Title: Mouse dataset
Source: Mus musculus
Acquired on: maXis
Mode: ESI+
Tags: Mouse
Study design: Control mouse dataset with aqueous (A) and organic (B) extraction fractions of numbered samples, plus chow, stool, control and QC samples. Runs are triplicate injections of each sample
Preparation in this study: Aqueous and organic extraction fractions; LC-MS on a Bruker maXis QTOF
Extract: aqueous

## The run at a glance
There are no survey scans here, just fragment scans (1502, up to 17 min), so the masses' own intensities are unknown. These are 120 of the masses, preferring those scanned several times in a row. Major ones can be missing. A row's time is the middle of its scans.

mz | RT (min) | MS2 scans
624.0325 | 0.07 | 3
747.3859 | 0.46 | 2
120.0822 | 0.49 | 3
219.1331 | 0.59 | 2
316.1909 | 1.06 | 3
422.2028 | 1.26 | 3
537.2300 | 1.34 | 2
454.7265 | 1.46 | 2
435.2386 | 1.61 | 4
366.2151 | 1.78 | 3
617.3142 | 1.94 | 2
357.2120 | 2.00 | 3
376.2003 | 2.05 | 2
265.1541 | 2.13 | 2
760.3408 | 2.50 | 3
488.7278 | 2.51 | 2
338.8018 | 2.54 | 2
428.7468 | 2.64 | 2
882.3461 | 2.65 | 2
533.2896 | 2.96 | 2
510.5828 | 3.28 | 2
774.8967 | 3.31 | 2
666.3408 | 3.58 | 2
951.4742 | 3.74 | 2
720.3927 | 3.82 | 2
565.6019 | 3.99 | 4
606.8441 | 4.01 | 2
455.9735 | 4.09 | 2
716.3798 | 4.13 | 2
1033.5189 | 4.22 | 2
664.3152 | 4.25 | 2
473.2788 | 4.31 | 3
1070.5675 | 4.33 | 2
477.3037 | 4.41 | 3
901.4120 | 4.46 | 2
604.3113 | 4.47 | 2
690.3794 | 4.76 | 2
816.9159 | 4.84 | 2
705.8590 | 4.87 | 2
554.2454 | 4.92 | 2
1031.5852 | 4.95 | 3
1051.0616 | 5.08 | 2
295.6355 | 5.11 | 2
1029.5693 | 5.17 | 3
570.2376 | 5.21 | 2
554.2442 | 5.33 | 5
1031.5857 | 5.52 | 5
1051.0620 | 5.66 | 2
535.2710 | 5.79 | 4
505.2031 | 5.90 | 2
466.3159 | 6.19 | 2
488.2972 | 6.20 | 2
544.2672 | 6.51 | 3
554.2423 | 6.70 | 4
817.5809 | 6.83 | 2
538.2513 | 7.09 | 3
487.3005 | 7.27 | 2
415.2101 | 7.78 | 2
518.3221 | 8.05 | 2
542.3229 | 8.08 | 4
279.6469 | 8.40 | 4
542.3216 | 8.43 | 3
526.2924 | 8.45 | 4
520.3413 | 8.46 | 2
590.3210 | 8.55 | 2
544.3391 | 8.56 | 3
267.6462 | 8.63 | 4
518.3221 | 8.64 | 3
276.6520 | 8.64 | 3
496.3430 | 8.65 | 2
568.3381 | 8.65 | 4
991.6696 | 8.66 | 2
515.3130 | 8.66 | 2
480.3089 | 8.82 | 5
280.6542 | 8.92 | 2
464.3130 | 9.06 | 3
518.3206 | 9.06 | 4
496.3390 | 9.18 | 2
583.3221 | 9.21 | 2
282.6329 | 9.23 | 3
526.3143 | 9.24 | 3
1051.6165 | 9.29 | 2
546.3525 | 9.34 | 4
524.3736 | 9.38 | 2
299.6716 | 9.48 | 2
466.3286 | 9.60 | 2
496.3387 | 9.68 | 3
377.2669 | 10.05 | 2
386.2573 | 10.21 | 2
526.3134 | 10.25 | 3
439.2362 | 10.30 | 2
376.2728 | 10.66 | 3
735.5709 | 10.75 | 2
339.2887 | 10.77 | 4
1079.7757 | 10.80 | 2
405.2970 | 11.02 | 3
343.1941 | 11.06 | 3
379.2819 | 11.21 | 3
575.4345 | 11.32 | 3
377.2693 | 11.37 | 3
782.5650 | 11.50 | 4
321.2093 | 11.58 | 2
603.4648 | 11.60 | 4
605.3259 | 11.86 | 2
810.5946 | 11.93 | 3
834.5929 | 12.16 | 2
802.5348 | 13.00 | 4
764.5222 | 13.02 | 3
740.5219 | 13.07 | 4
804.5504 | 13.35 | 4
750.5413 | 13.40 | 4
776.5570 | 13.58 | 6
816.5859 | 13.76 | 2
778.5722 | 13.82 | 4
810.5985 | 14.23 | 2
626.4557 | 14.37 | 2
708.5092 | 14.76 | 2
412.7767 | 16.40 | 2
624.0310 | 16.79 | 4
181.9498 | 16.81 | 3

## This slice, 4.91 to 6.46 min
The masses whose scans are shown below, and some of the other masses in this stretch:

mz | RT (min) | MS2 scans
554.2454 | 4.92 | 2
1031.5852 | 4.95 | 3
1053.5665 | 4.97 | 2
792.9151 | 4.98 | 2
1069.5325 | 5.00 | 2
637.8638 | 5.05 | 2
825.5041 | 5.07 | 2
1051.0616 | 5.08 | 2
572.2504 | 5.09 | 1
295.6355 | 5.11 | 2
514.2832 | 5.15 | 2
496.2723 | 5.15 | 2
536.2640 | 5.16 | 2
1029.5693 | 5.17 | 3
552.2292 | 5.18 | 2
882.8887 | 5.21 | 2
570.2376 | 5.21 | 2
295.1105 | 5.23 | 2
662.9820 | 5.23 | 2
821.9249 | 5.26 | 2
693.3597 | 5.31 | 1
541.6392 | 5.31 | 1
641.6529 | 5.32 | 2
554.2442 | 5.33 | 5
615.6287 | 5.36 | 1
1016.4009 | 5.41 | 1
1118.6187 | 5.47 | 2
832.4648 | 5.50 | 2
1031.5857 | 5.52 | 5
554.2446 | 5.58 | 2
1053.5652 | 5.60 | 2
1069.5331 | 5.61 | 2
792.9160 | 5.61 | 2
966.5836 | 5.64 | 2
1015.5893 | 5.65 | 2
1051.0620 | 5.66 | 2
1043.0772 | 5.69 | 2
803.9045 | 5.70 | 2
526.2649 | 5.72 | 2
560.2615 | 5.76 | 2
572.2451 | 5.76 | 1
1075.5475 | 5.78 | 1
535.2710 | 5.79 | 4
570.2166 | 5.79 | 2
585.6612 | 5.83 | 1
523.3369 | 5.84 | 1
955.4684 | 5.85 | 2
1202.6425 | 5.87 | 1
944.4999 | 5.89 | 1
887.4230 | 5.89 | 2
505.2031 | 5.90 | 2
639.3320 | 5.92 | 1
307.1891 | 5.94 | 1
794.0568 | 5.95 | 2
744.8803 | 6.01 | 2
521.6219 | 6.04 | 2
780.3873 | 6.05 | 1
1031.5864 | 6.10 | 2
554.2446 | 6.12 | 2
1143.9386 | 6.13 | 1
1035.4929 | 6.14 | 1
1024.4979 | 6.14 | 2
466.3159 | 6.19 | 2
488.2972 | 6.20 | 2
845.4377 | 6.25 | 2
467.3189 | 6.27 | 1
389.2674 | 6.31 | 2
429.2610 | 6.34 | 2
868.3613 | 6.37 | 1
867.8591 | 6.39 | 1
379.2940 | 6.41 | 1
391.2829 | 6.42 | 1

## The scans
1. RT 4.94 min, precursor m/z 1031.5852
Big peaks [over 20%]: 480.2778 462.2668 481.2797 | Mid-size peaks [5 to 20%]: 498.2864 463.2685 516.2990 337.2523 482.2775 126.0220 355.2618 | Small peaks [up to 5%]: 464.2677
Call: The ion is C52H91N2O14S2+. Estimated probability 1.00.
Peak formulas, by exact mass:
  126.0220 C2H8NO3S+

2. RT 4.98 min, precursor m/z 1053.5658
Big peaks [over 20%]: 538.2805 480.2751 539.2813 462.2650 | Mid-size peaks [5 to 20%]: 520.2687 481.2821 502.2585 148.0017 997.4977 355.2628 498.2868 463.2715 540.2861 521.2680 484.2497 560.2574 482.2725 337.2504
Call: The ion is C52H90N2NaO14S2+. Much of the strong signal is not assigned to this ion.

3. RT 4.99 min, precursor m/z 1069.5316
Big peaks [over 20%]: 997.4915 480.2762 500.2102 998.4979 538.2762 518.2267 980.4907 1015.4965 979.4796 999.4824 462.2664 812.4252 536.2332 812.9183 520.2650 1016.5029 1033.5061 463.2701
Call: Precursor loses 2 H2O to 1033.5061, 3 H2O to 1015.4965. Formula: undetermined. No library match.

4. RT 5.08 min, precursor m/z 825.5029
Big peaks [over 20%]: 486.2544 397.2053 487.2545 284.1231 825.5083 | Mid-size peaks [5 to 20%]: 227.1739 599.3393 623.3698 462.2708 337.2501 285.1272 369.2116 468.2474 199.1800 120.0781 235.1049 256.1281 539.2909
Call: Tentative composition C39H69N8O11+. Estimated probability 0.76.
Peak formulas, by exact mass:
  199.1800 C11H23N2O+
  825.5083 C39H69N8O11+ precursor

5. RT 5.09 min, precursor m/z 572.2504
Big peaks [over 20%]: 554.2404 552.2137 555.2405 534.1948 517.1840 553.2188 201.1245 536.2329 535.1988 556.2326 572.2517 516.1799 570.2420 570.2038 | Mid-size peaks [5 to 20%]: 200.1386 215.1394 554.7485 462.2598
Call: Precursor loses H2O to 554.2404, 2 H2O to 536.2329. Formula: undetermined. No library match.

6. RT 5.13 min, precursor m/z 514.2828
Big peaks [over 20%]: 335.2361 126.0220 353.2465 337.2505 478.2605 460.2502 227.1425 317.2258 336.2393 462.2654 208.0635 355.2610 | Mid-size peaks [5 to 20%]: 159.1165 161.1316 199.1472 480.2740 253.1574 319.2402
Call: The ion is C26H44NO7S+. Estimated probability 0.99.
Peak formulas, by exact mass:
  126.0220 C2H8NO3S+
  159.1165 C12H15+
  161.1316 C12H17+
  199.1472 C15H19+
  208.0635 C7H14NO4S+
  227.1425 C16H19O+
  253.1574 C18H21O+
  317.2258 C24H29+
  319.2402 C24H31+
  335.2361 C24H31O+
  337.2505 C24H33O+
  353.2465 C24H33O2+
  355.2610 C24H35O2+
  460.2502 C26H38NO4S+ (3 H2O lost)
  478.2605 C26H40NO5S+ (2 H2O lost)

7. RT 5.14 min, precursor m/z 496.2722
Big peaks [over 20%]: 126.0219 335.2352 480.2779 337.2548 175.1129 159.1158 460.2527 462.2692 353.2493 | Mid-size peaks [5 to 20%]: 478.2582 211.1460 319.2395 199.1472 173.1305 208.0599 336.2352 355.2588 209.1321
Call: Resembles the [M+H-H2O]+ spectrum of taurohyocholic acid (CC(CCC(=O)NCCS(=O)(=O)O)C1CCC2C3C(O)C(O)C4CC(O)CCC4(C)C3CCC12C, m/z 498.2884); the precursor differs by -H2. That gives C26H42NO6S+. The formula is firmer than the structure.
Peak formulas, by exact mass:
  126.0219 C2H8NO3S+
  159.1158 C12H15+
  175.1129 C12H15O+
  199.1472 C15H19+
  208.0599 C10H10NO4+
  209.1321 C16H17+
  211.1460 C16H19+
  319.2395 C24H31+
  335.2352 C24H31O+
  460.2527 C26H38NO4S+ (2 H2O lost)
  478.2582 C26H40NO5S+ (H2O lost)

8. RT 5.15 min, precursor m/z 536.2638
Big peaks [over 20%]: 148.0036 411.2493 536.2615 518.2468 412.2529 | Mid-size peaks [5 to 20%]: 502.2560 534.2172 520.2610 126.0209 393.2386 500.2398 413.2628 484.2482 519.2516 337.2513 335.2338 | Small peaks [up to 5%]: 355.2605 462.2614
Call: The ion is C26H43NNaO7S+. Estimated probability 0.99.
Peak formulas, by exact mass:
  126.0209 C2H8NO3S+
  411.2493 C24H36NaO4+
  413.2628 C24H38NaO4+
  536.2615 C26H43NNaO7S+ precursor

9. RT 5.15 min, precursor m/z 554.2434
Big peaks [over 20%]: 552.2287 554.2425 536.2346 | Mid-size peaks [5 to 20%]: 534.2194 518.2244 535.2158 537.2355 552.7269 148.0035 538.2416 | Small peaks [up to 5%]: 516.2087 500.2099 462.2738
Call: Precursor loses H2O to 536.2346, 2 H2O to 518.2244. Tentative formulas, best first: C23H40NO14+ 0.73; C27H40NO9S+ 0.12. Top candidate: [M+H]+ of C23H39NO14. Assuming C23H40NO14+: peaks explained: 536.2346 C23H38NO13+, 518.2244 C23H36NO12+, 500.2099 C23H34NO11+. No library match.

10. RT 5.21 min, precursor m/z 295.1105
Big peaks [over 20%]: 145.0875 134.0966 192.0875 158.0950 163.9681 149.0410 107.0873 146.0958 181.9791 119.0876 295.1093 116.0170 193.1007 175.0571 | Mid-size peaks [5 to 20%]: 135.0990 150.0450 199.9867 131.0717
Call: Ion C14H19N2O3S+, likely [M+H]+ of C14H18N2O3S; structure open. Estimated probability 0.96.
Peak formulas, by exact mass:
  116.0170 C4H6NOS+
  119.0876 C6H15S+
  131.0717 C6H11O3+
  134.0966 C9H12N+
  146.0958 C10H12N+
  149.0410 C9H9S+
  158.0950 C11H12N+
  175.0571 C11H11S+
  295.1093 C14H19N2O3S+ precursor

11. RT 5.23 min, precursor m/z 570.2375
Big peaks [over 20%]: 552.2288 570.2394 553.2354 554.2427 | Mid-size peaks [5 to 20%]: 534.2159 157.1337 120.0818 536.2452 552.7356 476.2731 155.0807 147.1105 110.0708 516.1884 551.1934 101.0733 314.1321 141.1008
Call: Best formula C27H33FN7O4P as [M+H]+; not identified further.
Peak formulas, by exact mass:
  110.0708 C5H8N3+
  157.1337 C8H17N2O+
  516.1884 C23H28FN7O4P+ (C4H6 lost)
  552.2288 C27H32FN7O3P+ (H2O lost)
  570.2394 C27H34FN7O4P+ precursor

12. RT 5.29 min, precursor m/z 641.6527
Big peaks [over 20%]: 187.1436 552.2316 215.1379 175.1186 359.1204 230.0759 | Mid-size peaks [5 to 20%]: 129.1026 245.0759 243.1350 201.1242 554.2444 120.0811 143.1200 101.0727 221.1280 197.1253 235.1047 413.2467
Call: Formula: undetermined. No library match.

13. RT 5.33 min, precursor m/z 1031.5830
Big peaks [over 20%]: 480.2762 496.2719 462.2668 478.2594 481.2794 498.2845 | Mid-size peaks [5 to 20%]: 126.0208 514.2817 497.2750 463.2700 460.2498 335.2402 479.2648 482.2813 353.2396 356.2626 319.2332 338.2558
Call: The ion is C52H91N2O14S2+. Estimated probability 1.00.
Peak formulas, by exact mass:
  126.0208 C2H8NO3S+
  356.2626 C20H38NO2S+

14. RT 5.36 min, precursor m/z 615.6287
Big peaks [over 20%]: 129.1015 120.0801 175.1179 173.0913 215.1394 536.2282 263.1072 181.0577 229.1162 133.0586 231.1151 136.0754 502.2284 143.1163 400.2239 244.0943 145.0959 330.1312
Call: Fragments with one fitting formula: 145.0959 C6H13N2O2+. Formula: undetermined. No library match.

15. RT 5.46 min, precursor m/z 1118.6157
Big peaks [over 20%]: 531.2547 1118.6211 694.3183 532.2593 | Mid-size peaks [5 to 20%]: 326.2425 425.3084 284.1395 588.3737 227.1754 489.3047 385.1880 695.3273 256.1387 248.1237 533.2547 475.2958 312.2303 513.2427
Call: Tentative composition C56H84N11O13+. Estimated probability 0.53.
Ranked candidates for C56H83N11O13 [M+H]+:
  CC(C)CC(N)C(=O)NC(CC(C)C)C(=O)NC(C(=O)NC(C(=O)NC(Cc1ccc(O)cc1)C(=O)N1CCCC1C(=O)NC(Cc1c[nH]c2ccccc12)C(=O)NC(C(=O)NC(CCC(N)=O)C(=O)O)C(C)O)C(C)C)C(C)C (in silico) 13%
  none of these 87%
Peak formulas, by exact mass:
  227.1754 C12H23N2O2+
  284.1395 C16H18N3O2+
  1118.6211 C56H84N11O13+ precursor

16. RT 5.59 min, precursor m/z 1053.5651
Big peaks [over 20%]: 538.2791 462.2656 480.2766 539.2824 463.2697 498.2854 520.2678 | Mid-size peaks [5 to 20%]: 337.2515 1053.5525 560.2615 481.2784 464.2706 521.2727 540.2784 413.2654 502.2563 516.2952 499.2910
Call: The ion is C52H90N2NaO14S2+.

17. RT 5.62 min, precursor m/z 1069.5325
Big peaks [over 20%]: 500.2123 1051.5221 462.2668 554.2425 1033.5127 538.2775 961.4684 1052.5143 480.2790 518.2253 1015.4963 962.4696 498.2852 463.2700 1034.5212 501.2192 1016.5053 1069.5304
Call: Precursor loses NH3 to 1052.5143, H2O to 1051.5221, 2 H2O to 1033.5127, 3 H2O to 1015.4963. Formula: undetermined. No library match.

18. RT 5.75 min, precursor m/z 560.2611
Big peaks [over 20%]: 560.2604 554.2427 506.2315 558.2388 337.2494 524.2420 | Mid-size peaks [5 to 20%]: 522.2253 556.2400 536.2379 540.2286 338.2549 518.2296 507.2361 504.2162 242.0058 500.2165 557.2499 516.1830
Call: Precursor loses 2 H2O to 524.2420, 3 H2O to 506.2315. Formula: undetermined. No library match.

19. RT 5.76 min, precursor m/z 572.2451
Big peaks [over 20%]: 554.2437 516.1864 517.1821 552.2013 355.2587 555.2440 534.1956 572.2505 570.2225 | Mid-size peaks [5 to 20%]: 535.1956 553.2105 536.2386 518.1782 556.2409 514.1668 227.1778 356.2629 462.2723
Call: Precursor loses C4H8 to 516.1864. Formula: undetermined. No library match.

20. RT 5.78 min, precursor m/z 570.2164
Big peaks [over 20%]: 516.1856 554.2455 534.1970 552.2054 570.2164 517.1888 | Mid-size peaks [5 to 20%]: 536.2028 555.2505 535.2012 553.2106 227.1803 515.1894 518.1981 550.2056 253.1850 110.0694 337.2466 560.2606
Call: Precursor loses H2O to 552.2054, 2 H2O to 534.1970, 3 H2O to 516.1856. Formula: undetermined. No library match.

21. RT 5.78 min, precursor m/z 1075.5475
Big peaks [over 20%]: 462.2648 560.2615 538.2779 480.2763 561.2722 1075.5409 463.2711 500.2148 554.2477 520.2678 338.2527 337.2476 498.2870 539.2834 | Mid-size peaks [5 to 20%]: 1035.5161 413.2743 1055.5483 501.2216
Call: The ion at 538.2779 would be the monomer if this is a proton-bound dimer. Precursor loses HF to 1055.5483. Formula: undetermined. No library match.

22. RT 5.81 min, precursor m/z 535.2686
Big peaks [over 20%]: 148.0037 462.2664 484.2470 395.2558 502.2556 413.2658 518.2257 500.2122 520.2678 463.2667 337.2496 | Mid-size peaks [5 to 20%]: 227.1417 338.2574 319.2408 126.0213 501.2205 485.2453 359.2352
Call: Precursor loses C6H8O6 to 359.2352. Formula: undetermined. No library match.

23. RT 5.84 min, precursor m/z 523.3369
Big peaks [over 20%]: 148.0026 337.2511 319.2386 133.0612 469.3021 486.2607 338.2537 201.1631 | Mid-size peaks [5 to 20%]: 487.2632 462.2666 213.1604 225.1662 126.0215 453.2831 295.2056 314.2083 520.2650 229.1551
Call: [M+H]+ of C28H46N2O7; probably Asn-CA, CC(CCC(=O)NC(CC(N)=O)C(=O)O)C1CCC2C3C(O)CC4CC(O)CCC4(C)C3CC(O)C12C or a near isomer. Estimated probability 0.84.
Ranked candidates:
  Asn-CA, CC(CCC(=O)NC(CC(N)=O)C(=O)O)C1CCC2C3C(O)CC4CC(O)CCC4(C)C3CC(O)C12C as [M+H]+ 31%
  CC(CCC(=O)On1c(O)ccc1O)C1CCC2C3C(O)CC4CC(O)CCC4(C)C3CC(O)C12C as [M+NH4]+ 4%
  none of these 65%
Peak formulas, by exact mass:
  133.0612 C4H9N2O3+
  201.1631 C15H21+
  213.1604 C11H21N2O2+
  229.1551 C11H21N2O3+
  319.2386 C19H31N2O2+
  337.2511 C19H33N2O3+
  453.2831 C25H41O7+ (C3H6N2 lost)

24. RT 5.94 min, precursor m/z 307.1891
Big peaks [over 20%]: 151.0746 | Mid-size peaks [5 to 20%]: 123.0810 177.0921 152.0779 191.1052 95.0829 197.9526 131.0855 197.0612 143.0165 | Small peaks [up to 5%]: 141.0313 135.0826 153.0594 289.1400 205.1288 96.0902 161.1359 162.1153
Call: Ion C18H27O4+, likely [M+H]+ of C18H26O4; structure open. Estimated probability 0.71.
Ranked candidates for C18H26O4 [M+H]+:
  5'-Carboxy-gamma-chromanol, Cc1c(O)cc2c(c1C)OC(C)(CCCC(C)C(=O)O)CC2 15%
  none of these 85%
Peak formulas, by exact mass:
  123.0810 C8H11O+
  131.0855 C10H11+
  151.0746 C9H11O2+
  177.0921 C11H13O2+
  191.1052 C12H15O2+

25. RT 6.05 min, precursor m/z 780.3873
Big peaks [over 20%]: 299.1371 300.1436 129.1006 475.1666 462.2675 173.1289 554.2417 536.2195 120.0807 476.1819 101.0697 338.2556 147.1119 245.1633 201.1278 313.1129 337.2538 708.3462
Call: Fragments with one fitting formula: 147.1119 C6H15N2O2+, 101.0697 C4H9N2O+. Formula: undetermined. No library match.

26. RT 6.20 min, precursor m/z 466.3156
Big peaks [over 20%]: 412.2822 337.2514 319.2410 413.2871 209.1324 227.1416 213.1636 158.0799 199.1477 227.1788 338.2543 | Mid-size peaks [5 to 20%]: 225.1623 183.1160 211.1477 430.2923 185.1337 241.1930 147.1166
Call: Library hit: glycocholic acid; C26H43NO6; [M+H]+; CC(CCC(=O)NCC(=O)O)C1CCC2C3C(O)CC4CC(O)CCC4(C)C3CC(O)C12C.
Peak formulas, by exact mass:
  147.1166 C11H15+
  158.0799 C7H12NO3+ (*C(C)CCC(=O)NCC(=O)O)
  183.1160 C14H15+
  185.1337 C14H17+
  199.1477 C15H19+
  209.1324 C16H17+
  211.1477 C16H19+
  213.1636 C16H21+
  225.1623 C17H21+
  227.1416 C16H19O+
  227.1788 C17H23+
  241.1930 C18H25+
  319.2410 C24H31+
  337.2514 C24H33O+
  412.2822 C26H38NO3+ (3 H2O lost)

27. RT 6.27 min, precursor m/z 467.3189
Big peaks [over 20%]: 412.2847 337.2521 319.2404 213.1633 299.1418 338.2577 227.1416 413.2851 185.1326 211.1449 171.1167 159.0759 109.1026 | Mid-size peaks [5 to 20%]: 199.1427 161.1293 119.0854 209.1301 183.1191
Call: [M+H]+ of C26H43NO6, probably glycocholic acid, CC(CCC(=O)NCC(=O)O)C1CCC2C3C(O)CC4CC(O)CCC4(C)C3CC(O)C12C. Estimated probability 0.81. Class: Steroids and steroid derivatives. What was isolated is the M+1 isotope of that ion.

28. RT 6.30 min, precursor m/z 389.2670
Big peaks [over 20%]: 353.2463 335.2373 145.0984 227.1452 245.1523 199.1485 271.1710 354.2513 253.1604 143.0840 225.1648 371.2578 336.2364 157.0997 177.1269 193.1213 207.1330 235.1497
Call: [M+H-H2O]+ of C24H38O5, probably 7-Ketodeoxycholic acid, CC(CCC(=O)O)C1CCC2C3C(=O)CC4CC(O)CCC4(C)C3CC(O)C12C. Estimated probability 0.78.
Ranked candidates for C24H38O5 [M+H-H2O]+:
  7-Ketodeoxycholic acid, CC(CCC(=O)O)C1CCC2C3C(=O)CC4CC(O)CCC4(C)C3CC(O)C12C 78%
  none of these 22%
Peak formulas, by exact mass:
  143.0840 C11H11+
  157.0997 C12H13+
  177.1269 C12H17O+
  193.1213 C12H17O2+
  199.1485 C15H19+
  225.1648 C17H21+
  245.1523 C16H21O2+
  271.1710 C18H23O2+
  335.2373 C24H31O+ (3 H2O lost)
  353.2463 C24H33O2+ (2 H2O lost)
  371.2578 C24H35O3+ (H2O lost)

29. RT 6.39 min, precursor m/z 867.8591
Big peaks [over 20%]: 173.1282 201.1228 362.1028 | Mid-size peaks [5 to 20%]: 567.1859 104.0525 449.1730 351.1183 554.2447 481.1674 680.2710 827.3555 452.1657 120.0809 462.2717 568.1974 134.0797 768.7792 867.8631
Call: Fragments with one fitting formula: 134.0797 C5H12NO3+. Formula: undetermined. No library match.

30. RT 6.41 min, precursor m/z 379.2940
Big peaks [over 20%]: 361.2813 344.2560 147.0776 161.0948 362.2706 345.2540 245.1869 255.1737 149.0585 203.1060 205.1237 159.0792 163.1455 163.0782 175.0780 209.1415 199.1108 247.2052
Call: Tentative composition C22H39N2O3+. Estimated probability 0.59.
Peak formulas, by exact mass:
  147.0776 C5H11N2O3+
  149.0585 C9H9O2+
  159.0792 C11H11O+
  161.0948 C11H13O+
  163.1455 C7H19N2O2+
  199.1108 C14H15O+
  203.1060 C13H15O2+
  205.1237 C13H17O2+
  245.1869 C12H25N2O3+
  247.2052 C17H27O+
  344.2560 C22H34NO2+ (H2O + NH3 lost)
  345.2540 C21H33N2O2+
  361.2813 C22H37N2O2+ (H2O lost)
  362.2706 C22H36NO3+ (NH3 lost)

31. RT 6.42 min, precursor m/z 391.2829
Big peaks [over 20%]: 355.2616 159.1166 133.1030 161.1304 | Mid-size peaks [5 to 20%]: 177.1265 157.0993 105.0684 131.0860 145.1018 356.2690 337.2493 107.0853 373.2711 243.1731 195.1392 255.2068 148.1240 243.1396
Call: The ion is C24H39O4+. Estimated probability 1.00. Class: Steroids and steroid derivatives.
Peak formulas, by exact mass:
  105.0684 C8H9+
  107.0853 C8H11+
  131.0860 C10H11+
  145.1018 C11H13+
  159.1166 C12H15+
  177.1265 C12H17O+
  195.1392 C12H19O2+
  243.1731 C17H23O+
  337.2493 C24H33O+ (3 H2O lost)
  355.2616 C24H35O2+ (2 H2O lost)
  373.2711 C24H37O3+ (H2O lost)

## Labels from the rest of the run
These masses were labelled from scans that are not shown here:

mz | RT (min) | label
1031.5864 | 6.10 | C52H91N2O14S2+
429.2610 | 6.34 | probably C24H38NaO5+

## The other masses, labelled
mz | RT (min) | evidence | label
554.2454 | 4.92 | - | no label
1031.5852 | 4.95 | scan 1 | C52H91N2O14S2+
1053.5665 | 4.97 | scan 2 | probably C52H90N2NaO14S2+ (the spectrum may be mixed)
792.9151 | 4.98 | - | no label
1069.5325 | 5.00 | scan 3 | no label
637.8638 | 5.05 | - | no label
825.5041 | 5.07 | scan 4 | tentatively C39H69N8O11+
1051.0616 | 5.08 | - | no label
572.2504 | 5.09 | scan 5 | no label
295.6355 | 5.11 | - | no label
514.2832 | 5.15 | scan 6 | C26H44NO7S+
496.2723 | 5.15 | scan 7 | C26H42NO6S+
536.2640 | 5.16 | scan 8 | C26H43NNaO7S+
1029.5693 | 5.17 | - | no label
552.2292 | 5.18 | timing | probably [M+H-H2O]+ of the molecule that gives 570.2376 (C27H33FN7O4P)
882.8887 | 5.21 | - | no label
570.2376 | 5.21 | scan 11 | probably C27H33FN7O4P [M+H]+
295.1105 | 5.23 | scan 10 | probably C14H18N2O3S [M+H]+
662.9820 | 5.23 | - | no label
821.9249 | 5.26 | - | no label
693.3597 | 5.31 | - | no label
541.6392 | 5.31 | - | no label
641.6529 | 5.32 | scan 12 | no label
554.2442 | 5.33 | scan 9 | no label
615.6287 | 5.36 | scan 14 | no label
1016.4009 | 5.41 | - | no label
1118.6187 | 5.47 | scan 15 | tentatively C56H84N11O13+
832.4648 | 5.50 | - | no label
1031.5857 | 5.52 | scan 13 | C52H91N2O14S2+
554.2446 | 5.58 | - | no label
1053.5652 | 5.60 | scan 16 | probably C52H90N2NaO14S2+
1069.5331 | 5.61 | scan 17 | no label
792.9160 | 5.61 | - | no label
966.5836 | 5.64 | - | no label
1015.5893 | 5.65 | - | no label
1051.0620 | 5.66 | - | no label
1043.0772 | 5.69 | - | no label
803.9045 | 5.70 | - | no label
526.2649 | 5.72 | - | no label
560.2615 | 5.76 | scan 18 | no label
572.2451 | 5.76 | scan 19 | no label
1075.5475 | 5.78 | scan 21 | no label
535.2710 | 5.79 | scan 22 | no label
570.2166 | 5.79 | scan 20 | no label
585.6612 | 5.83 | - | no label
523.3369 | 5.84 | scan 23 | likely Asn-CA or an isomer, C28H46N2O7 [M+H]+
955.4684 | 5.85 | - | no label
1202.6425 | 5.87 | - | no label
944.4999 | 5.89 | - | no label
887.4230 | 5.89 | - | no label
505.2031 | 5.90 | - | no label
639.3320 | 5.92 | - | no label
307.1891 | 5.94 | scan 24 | probably C18H26O4 [M+H]+
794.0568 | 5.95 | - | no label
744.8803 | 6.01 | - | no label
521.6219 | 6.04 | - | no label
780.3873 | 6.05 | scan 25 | no label
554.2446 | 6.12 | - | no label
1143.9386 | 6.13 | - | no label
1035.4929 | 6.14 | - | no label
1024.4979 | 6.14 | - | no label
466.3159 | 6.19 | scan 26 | putatively glycocholic acid, C26H43NO6 [M+H]+
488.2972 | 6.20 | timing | probably [M+Na]+ of the molecule that gives 466.3159 (putatively glycocholic acid)
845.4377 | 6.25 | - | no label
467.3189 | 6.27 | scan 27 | perhaps an isotope peak of C26H44NO6+
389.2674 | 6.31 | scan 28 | likely 7-Ketodeoxycholic acid, C24H38O5 [M+H-H2O]+
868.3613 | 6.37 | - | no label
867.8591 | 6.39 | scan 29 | no label
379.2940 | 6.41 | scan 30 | tentatively C22H39N2O3+
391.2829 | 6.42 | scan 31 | C24H39O4+

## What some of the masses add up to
- At 5.21 min, 2 masses probably come from one molecule, C27H33FN7O4P: 570.2376 [M+H]+ and 552.2292 [M+H-H2O]+.
- At 6.19 min, 2 masses probably come from one molecule, putatively glycocholic acid (C26H43NO6): 466.3159 [M+H]+ and 488.2972 [M+Na]+.